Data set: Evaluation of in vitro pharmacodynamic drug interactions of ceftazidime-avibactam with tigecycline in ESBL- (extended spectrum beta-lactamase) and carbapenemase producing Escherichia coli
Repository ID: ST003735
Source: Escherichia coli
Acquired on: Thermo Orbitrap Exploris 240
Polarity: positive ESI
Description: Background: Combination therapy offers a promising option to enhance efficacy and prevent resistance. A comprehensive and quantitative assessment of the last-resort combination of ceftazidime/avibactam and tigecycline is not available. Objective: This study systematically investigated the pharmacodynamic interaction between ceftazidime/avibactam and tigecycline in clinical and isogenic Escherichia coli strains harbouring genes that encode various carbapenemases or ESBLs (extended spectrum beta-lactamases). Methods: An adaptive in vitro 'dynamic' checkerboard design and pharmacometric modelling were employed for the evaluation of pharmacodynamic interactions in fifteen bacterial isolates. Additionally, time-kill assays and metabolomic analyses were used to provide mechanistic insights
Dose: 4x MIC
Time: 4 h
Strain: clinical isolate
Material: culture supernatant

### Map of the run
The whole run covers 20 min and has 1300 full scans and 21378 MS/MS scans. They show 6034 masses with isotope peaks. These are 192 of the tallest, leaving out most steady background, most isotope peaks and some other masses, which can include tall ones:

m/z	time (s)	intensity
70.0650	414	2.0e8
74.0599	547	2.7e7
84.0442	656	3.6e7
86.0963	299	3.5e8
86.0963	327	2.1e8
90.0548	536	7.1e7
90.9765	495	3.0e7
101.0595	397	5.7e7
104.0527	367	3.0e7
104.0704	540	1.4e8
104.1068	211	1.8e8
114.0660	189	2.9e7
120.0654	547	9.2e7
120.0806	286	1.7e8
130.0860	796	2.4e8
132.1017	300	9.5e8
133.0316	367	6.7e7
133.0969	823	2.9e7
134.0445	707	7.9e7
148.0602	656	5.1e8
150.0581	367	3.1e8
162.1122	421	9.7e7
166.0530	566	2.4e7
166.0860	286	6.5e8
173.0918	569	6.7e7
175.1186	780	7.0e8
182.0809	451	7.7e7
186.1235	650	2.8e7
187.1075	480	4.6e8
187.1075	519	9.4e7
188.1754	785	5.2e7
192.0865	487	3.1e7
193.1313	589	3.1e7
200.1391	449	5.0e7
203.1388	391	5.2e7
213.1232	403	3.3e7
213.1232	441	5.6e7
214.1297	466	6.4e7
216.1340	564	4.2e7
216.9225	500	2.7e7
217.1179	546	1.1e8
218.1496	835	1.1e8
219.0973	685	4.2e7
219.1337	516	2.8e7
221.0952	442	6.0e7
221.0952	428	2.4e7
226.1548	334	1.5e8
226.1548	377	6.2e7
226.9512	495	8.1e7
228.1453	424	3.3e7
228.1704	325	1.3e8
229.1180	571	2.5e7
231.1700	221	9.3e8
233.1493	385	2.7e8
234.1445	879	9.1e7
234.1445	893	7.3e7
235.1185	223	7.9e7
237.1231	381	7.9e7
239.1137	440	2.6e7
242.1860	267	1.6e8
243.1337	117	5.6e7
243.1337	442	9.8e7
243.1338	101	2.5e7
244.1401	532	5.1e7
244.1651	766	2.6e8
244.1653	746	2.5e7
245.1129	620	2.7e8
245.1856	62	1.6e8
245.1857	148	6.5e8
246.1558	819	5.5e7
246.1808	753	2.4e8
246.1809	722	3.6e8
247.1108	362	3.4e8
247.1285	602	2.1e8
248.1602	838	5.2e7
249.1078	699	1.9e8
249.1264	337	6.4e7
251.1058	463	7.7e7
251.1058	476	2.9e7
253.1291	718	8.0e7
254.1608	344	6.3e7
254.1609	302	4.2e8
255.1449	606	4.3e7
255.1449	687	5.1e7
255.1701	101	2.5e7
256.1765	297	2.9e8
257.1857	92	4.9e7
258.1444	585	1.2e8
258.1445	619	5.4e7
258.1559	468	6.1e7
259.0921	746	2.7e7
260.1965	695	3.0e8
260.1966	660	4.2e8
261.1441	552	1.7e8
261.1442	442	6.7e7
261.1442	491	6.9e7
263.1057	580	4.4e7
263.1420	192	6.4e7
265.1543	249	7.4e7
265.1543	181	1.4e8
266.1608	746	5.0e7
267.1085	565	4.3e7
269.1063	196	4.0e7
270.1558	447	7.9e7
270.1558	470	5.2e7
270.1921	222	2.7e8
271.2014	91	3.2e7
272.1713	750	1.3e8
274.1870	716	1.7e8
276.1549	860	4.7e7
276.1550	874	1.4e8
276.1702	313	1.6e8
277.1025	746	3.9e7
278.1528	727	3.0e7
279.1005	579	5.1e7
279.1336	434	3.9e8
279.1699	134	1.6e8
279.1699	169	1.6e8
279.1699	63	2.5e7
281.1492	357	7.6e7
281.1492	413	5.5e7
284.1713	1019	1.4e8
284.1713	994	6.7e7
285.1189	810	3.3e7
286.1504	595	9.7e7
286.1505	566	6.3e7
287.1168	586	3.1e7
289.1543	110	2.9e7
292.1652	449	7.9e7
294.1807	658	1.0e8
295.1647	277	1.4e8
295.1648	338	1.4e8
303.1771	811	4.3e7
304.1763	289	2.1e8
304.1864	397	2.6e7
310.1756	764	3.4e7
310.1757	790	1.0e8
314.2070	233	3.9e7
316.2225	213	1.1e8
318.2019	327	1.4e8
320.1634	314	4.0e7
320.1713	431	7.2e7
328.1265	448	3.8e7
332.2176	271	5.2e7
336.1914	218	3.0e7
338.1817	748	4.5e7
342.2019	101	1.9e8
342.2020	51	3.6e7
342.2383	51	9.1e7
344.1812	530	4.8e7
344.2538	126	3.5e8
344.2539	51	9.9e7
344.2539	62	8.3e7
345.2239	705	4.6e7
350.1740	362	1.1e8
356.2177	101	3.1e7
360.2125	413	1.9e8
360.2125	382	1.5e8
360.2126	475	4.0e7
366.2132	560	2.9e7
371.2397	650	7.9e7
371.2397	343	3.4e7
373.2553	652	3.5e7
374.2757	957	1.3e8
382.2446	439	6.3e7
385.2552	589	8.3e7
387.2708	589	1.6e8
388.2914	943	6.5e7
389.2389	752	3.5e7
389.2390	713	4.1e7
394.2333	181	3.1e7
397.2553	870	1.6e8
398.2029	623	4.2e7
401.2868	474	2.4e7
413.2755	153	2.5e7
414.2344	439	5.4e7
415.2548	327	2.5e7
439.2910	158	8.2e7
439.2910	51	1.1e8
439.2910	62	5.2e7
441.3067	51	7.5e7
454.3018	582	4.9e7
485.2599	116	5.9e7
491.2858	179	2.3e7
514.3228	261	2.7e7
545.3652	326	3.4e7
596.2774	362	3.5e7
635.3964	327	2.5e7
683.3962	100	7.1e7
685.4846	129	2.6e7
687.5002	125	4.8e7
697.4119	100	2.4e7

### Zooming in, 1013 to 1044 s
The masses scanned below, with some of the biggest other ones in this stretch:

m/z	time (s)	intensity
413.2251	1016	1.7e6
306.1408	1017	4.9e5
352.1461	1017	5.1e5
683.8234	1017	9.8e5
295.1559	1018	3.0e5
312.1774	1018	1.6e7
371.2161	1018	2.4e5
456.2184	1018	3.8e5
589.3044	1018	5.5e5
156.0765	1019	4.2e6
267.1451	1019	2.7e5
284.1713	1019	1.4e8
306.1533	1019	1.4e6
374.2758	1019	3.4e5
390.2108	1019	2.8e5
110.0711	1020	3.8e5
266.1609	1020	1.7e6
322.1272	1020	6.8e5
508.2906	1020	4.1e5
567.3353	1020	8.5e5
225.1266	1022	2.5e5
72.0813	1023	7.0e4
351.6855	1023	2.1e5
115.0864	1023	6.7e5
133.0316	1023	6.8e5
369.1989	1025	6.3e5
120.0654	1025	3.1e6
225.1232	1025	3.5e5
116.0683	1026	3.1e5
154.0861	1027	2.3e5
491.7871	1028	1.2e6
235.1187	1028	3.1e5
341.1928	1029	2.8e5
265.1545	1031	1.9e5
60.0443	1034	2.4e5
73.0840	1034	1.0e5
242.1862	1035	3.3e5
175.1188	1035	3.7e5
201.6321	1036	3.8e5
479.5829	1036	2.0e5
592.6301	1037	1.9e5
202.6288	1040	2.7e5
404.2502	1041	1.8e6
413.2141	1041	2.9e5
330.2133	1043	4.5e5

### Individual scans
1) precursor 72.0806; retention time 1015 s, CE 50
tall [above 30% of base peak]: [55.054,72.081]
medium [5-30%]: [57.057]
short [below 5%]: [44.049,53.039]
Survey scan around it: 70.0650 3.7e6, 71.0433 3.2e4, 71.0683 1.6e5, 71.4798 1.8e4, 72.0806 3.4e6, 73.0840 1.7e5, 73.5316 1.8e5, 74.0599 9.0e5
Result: Composition C4H10N+; not identified further. Possibly formed in the source. Estimated probability 1.00.
Peak assignments: 55.054 = C4H7+ (loss of NH3); 72.081 = C4H10N+ (precursor)

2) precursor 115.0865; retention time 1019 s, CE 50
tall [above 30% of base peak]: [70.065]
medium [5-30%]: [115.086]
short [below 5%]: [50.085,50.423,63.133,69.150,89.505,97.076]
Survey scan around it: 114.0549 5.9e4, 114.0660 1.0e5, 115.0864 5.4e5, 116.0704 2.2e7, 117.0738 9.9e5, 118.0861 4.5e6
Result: Composition C5H11N2O+; not identified further. Estimated probability 1.00.
Structure candidates, most likely first: 3-aminopiperidin-2-one, NC1CCCNC1=O as [M+H]+, p=0.27; Ornithine, NCCCC(N)C(=O)O as [M+H-H2O]+, p=0.27; prolinamide, NC(=O)C1CCCN1 as [M+H]+, p=0.07; something else, p=0.39
Peak assignments: 70.065 = C4H8N+ (loss of CH3NO); 115.086 = C5H11N2O+ (precursor)

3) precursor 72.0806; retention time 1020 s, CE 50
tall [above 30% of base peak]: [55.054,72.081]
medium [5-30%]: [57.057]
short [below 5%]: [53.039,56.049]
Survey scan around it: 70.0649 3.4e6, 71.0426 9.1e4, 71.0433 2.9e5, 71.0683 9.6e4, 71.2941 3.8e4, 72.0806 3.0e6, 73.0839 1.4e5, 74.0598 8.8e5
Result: Composition C4H10N+; not identified further. Possibly formed in the source. Estimated probability 1.00.
Peak assignments: 55.054 = C4H7+ (loss of NH3); 72.081 = C4H10N+ (precursor)

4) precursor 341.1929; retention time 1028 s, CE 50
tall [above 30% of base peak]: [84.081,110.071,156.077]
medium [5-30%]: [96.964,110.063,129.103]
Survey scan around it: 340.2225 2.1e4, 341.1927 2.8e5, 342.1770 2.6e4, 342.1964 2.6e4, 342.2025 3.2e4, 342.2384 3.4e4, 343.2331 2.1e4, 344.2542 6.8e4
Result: Ion C14H25N6O4+, likely [M+H]+ of C14H24N6O4; structure open. Estimated probability 0.99. Likely class: Polypeptides.
Peak assignments: 84.081 = C5H10N+; 110.071 = C5H8N3+; 129.103 = C6H13N2O+; 156.077 = C6H10N3O2+

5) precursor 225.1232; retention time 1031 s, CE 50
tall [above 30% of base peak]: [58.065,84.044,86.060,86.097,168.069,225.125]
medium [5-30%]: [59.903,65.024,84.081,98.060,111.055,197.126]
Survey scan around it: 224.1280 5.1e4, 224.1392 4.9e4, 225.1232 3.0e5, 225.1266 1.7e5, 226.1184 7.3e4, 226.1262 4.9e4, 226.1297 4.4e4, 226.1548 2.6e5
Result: Small ions: 111.055 C5H7N2O+, 98.060 C5H8NO+, 86.097 C5H12N+, 86.060 C4H8NO+, 84.081 C5H10N+, 84.044 C4H6NO+, 58.065 C3H8N+. Formula: undetermined. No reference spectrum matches.

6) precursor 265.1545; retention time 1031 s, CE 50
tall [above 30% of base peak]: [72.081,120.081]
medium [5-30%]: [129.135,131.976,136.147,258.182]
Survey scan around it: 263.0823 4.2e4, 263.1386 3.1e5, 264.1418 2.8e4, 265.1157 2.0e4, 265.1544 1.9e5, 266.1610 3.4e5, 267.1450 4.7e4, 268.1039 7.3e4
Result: Best ion formula, uncertain: C14H21N2O3+. Estimated probability 0.68. Likely class: Carboxylic acids and derivatives.
Structure candidates for C14H20N2O3 [M+H]+, most likely first: Valylphenylalanine, CC(C)C(N)C(=O)NC(Cc1ccccc1)C(=O)O, p=0.14; Phenylalanylvaline, CC(C)C(NC(=O)C(N)Cc1ccccc1)C(=O)O, p=0.05; something else, p=0.81
Peak assignments: 72.081 = C4H10N+; 120.081 = C8H10N+

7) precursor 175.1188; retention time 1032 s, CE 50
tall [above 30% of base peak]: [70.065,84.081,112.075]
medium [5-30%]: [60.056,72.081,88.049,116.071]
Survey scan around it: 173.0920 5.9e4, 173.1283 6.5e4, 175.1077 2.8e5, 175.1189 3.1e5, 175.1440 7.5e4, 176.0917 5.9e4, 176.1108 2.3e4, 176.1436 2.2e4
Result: Likely Arginine, NC(N)=NCCCC(N)C(=O)O (C6H14N4O2, [M+H]+). Estimated probability 0.79. The spectrum may be mixed.
Structure candidates for C6H14N4O2 [M+H]+, most likely first: Arginine, NC(N)=NCCCC(N)C(=O)O, p=0.79; something else, p=0.21
Peak assignments: 70.065 = C4H8N+; 72.081 = C4H10N+; 84.081 = C5H10N+ (loss of CH5N3O2); 116.071 = C5H10NO2+ from *CCCC(N)C(=O)O

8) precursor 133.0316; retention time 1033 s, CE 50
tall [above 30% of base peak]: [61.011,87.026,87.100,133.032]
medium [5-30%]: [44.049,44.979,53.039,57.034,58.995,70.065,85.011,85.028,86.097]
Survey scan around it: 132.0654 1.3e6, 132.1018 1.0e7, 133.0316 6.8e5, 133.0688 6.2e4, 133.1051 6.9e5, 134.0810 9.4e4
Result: Neutral losses: CH2O2 to 87.026. Small ions: 85.028 C4H5O2+, 57.034 C3H5O+, 53.039 C4H5+. Formula: undetermined. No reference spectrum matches. The spectrum may be mixed.

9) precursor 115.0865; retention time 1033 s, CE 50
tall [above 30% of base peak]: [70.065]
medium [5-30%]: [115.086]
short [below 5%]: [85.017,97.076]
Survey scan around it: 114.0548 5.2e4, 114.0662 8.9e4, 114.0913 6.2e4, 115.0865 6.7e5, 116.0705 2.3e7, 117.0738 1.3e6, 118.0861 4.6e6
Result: Composition C5H11N2O+; not identified further. Estimated probability 1.00.
Peak assignments: 70.065 = C4H8N+ (loss of CH3NO); 115.086 = C5H11N2O+ (precursor)

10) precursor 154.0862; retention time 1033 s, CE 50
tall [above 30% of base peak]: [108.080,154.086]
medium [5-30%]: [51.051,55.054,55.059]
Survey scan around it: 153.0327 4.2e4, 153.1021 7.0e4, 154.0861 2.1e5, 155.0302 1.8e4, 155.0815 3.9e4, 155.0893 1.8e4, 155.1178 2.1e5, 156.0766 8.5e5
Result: Ion C8H12NO2+, likely [M+H]+ of C8H11NO2; structure open. Estimated probability 0.72.
Peak assignments: 55.054 = C4H7+ (loss of C4H5NO2); 108.080 = C7H10N+ (loss of CH2O2); 154.086 = C8H12NO2+ (precursor)

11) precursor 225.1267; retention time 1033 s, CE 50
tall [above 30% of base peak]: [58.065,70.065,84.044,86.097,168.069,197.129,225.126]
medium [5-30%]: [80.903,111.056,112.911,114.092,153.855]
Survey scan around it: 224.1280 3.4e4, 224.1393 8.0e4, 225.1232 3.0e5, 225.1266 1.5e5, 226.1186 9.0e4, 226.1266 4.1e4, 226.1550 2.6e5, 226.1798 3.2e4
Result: Composition C8H21N2O3S+; not identified further. This scan alone may not settle the call. Estimated probability 0.98. The spectrum may be mixed.
Peak assignments: 58.065 = C3H8N+; 70.065 = C4H8N+; 84.044 = C4H6NO+; 86.097 = C5H12N+; 111.056 = C5H7N2O+; 114.092 = C6H12NO+; 168.069 = C5H14NO3S+ (loss of C3H7N); 225.126 = C8H21N2O3S+ (precursor)

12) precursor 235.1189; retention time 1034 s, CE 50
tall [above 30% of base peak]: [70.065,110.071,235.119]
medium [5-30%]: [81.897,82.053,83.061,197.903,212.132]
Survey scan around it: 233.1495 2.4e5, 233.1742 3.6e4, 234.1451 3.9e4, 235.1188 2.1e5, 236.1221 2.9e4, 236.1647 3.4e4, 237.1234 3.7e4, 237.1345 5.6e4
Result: Likely Cyclo(his-pro), O=C1C(Cc2cnc[nH]2)N=C(O)C2CCCN12 (C11H14N4O2, [M+H]+). Estimated probability 0.83. Likely class: Carboxylic acids and derivatives.
Structure candidates for C11H14N4O2 [M+H]+, most likely first: Cyclo(his-pro), O=C1C(Cc2cnc[nH]2)N=C(O)C2CCCN12, p=0.83; something else, p=0.17
Peak assignments: 70.065 = C4H8N+ pyrrolinium (proline/pyrrolidine immonium); 83.061 = C4H7N2+ from *Cc1cnc[nH]1; 110.071 = C5H8N3+ histidine immonium; 235.119 = C11H15N4O2+ (precursor)

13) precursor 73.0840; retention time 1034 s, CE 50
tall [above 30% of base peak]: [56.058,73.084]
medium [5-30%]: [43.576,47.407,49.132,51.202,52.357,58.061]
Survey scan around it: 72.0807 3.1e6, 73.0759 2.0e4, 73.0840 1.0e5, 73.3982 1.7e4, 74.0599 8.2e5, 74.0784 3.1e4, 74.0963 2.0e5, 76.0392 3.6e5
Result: Composition C4H10N+; not identified further. What was isolated is the M+1 isotope of that ion.

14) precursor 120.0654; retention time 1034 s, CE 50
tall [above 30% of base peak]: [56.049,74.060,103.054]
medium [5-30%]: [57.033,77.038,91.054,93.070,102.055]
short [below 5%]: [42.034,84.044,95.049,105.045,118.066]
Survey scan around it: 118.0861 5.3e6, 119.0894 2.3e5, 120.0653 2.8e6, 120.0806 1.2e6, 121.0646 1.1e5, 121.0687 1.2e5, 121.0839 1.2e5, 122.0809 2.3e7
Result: Composition C4H10NO3+; not identified further. Estimated probability 1.00.
Peak assignments: 56.049 = C3H6N+ (loss of CH2O2 + H2O); 57.033 = C3H5O+ (loss of CH5NO2); 74.060 = C3H8NO+ (loss of CH2O2); 84.044 = C4H6NO+ (loss of 2 H2O); 102.055 = C4H8NO2+ (loss of H2O)

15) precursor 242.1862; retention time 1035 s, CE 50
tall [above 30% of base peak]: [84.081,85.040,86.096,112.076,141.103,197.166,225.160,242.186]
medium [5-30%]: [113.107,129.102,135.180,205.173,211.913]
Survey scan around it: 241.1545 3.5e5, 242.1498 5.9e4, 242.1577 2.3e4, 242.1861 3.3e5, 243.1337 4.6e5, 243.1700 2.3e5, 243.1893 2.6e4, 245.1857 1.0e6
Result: Ion C12H24N3O2+, likely [M+H]+ of C12H23N3O2; structure open. Estimated probability 0.73.
Structure candidates for C12H23N3O2 [M+H]+, most likely first: 3-(4-aminobutyl)-6-(2-methylpropyl)piperazine-2,5-dione, CC(C)CC1NC(=O)C(CCCCN)NC1=O, p=0.23; 3-(4-aminobutyl)-6-[(2S)-butan-2-yl]piperazine-2,5-dione, CCC(C)C1NC(=O)C(CCCCN)NC1=O (in silico), p=0.04; something else, p=0.73
Peak assignments: 84.081 = C5H10N+; 85.040 = C3H5N2O+; 86.096 = C5H12N+; 112.076 = C6H10NO+; 113.107 = C6H13N2+; 129.102 = C6H13N2O+; 141.103 = C7H13N2O+; 197.166 = C11H21N2O+ (loss of CH3NO); 225.160 = C12H21N2O2+ (loss of NH3); 242.186 = C12H24N3O2+ (precursor)

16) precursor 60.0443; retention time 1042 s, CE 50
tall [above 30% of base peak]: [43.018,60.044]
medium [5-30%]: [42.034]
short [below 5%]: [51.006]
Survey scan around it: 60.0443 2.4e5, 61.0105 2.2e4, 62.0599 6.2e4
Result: Composition C2H6NO+; not identified further. Estimated probability 1.00.
Structure candidates for C2H5NO [M+H]+, most likely first: N-Methylformamide, CNC=O, p=0.07; Aminoacetaldehyde, NCC=O, p=0.05; Acetamide, CC(N)=O, p=0.04; something else, p=0.84
Peak assignments: 42.034 = C2H4N+ (loss of H2O); 43.018 = C2H3O+ (loss of NH3); 60.044 = C2H6NO+ (precursor)

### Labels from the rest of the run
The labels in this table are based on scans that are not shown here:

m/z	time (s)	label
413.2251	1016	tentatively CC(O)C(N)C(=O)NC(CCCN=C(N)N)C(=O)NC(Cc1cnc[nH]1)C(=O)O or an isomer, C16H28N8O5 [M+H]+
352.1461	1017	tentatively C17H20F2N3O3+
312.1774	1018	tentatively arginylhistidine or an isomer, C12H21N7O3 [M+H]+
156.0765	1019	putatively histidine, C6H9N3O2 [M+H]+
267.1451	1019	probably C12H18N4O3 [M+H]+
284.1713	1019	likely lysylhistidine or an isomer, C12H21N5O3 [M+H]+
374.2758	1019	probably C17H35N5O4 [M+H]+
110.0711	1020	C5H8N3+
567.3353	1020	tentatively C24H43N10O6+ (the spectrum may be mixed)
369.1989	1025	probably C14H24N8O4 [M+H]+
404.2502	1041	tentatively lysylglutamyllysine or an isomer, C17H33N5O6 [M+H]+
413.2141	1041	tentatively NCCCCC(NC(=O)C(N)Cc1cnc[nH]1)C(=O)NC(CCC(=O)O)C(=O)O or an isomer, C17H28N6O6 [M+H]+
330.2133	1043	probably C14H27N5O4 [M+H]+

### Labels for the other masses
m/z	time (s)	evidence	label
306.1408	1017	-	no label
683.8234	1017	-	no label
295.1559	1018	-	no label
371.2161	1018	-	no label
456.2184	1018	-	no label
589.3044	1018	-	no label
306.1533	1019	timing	probably [M+Na]+ of the molecule that gives 284.1713 (likely lysylhistidine or an isomer)
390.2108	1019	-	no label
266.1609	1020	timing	probably [M+H-H2O]+ of the molecule that gives 284.1713 (likely lysylhistidine or an isomer)
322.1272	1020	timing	probably [M+K]+ of the molecule that gives 284.1713 (likely lysylhistidine or an isomer)
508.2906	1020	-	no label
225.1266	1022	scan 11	probably C8H21N2O3S+ (the spectrum may be mixed)
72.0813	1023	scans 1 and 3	C4H10N+
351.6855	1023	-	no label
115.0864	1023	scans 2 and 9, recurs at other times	C5H11N2O+ (perhaps background, or a peak's tail)
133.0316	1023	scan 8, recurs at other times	no label (perhaps background, or a peak's tail)
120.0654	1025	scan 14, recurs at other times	C4H10NO3+ (perhaps background, or a peak's tail)
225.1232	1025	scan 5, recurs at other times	no label (perhaps background, or a peak's tail)
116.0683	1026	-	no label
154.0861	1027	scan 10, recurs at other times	probably C8H11NO2 [M+H]+ (perhaps background, or a peak's tail)
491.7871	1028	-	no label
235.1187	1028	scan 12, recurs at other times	likely Cyclo(his-pro), C11H14N4O2 [M+H]+ (perhaps background, or a peak's tail)
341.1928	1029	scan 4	probably C14H24N6O4 [M+H]+
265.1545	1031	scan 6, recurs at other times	tentatively C14H21N2O3+ (perhaps background, or a peak's tail)
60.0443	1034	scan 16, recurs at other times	C2H6NO+ (perhaps background, or a peak's tail)
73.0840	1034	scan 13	perhaps an isotope peak of C4H10N+
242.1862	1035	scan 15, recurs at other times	probably C12H23N3O2 [M+H]+ (perhaps background, or a peak's tail)
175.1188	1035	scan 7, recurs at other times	likely Arginine, C6H14N4O2 [M+H]+ (the spectrum may be mixed) (perhaps background, or a peak's tail)
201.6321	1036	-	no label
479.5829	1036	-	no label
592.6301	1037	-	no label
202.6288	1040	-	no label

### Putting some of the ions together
- At 1019 s, 4 masses probably come from one molecule, likely lysylhistidine or an isomer (C12H21N5O3): 284.1713 [M+H]+, 306.1533 [M+Na]+, 322.1272 [M+K]+ and 266.1609 [M+H-H2O]+.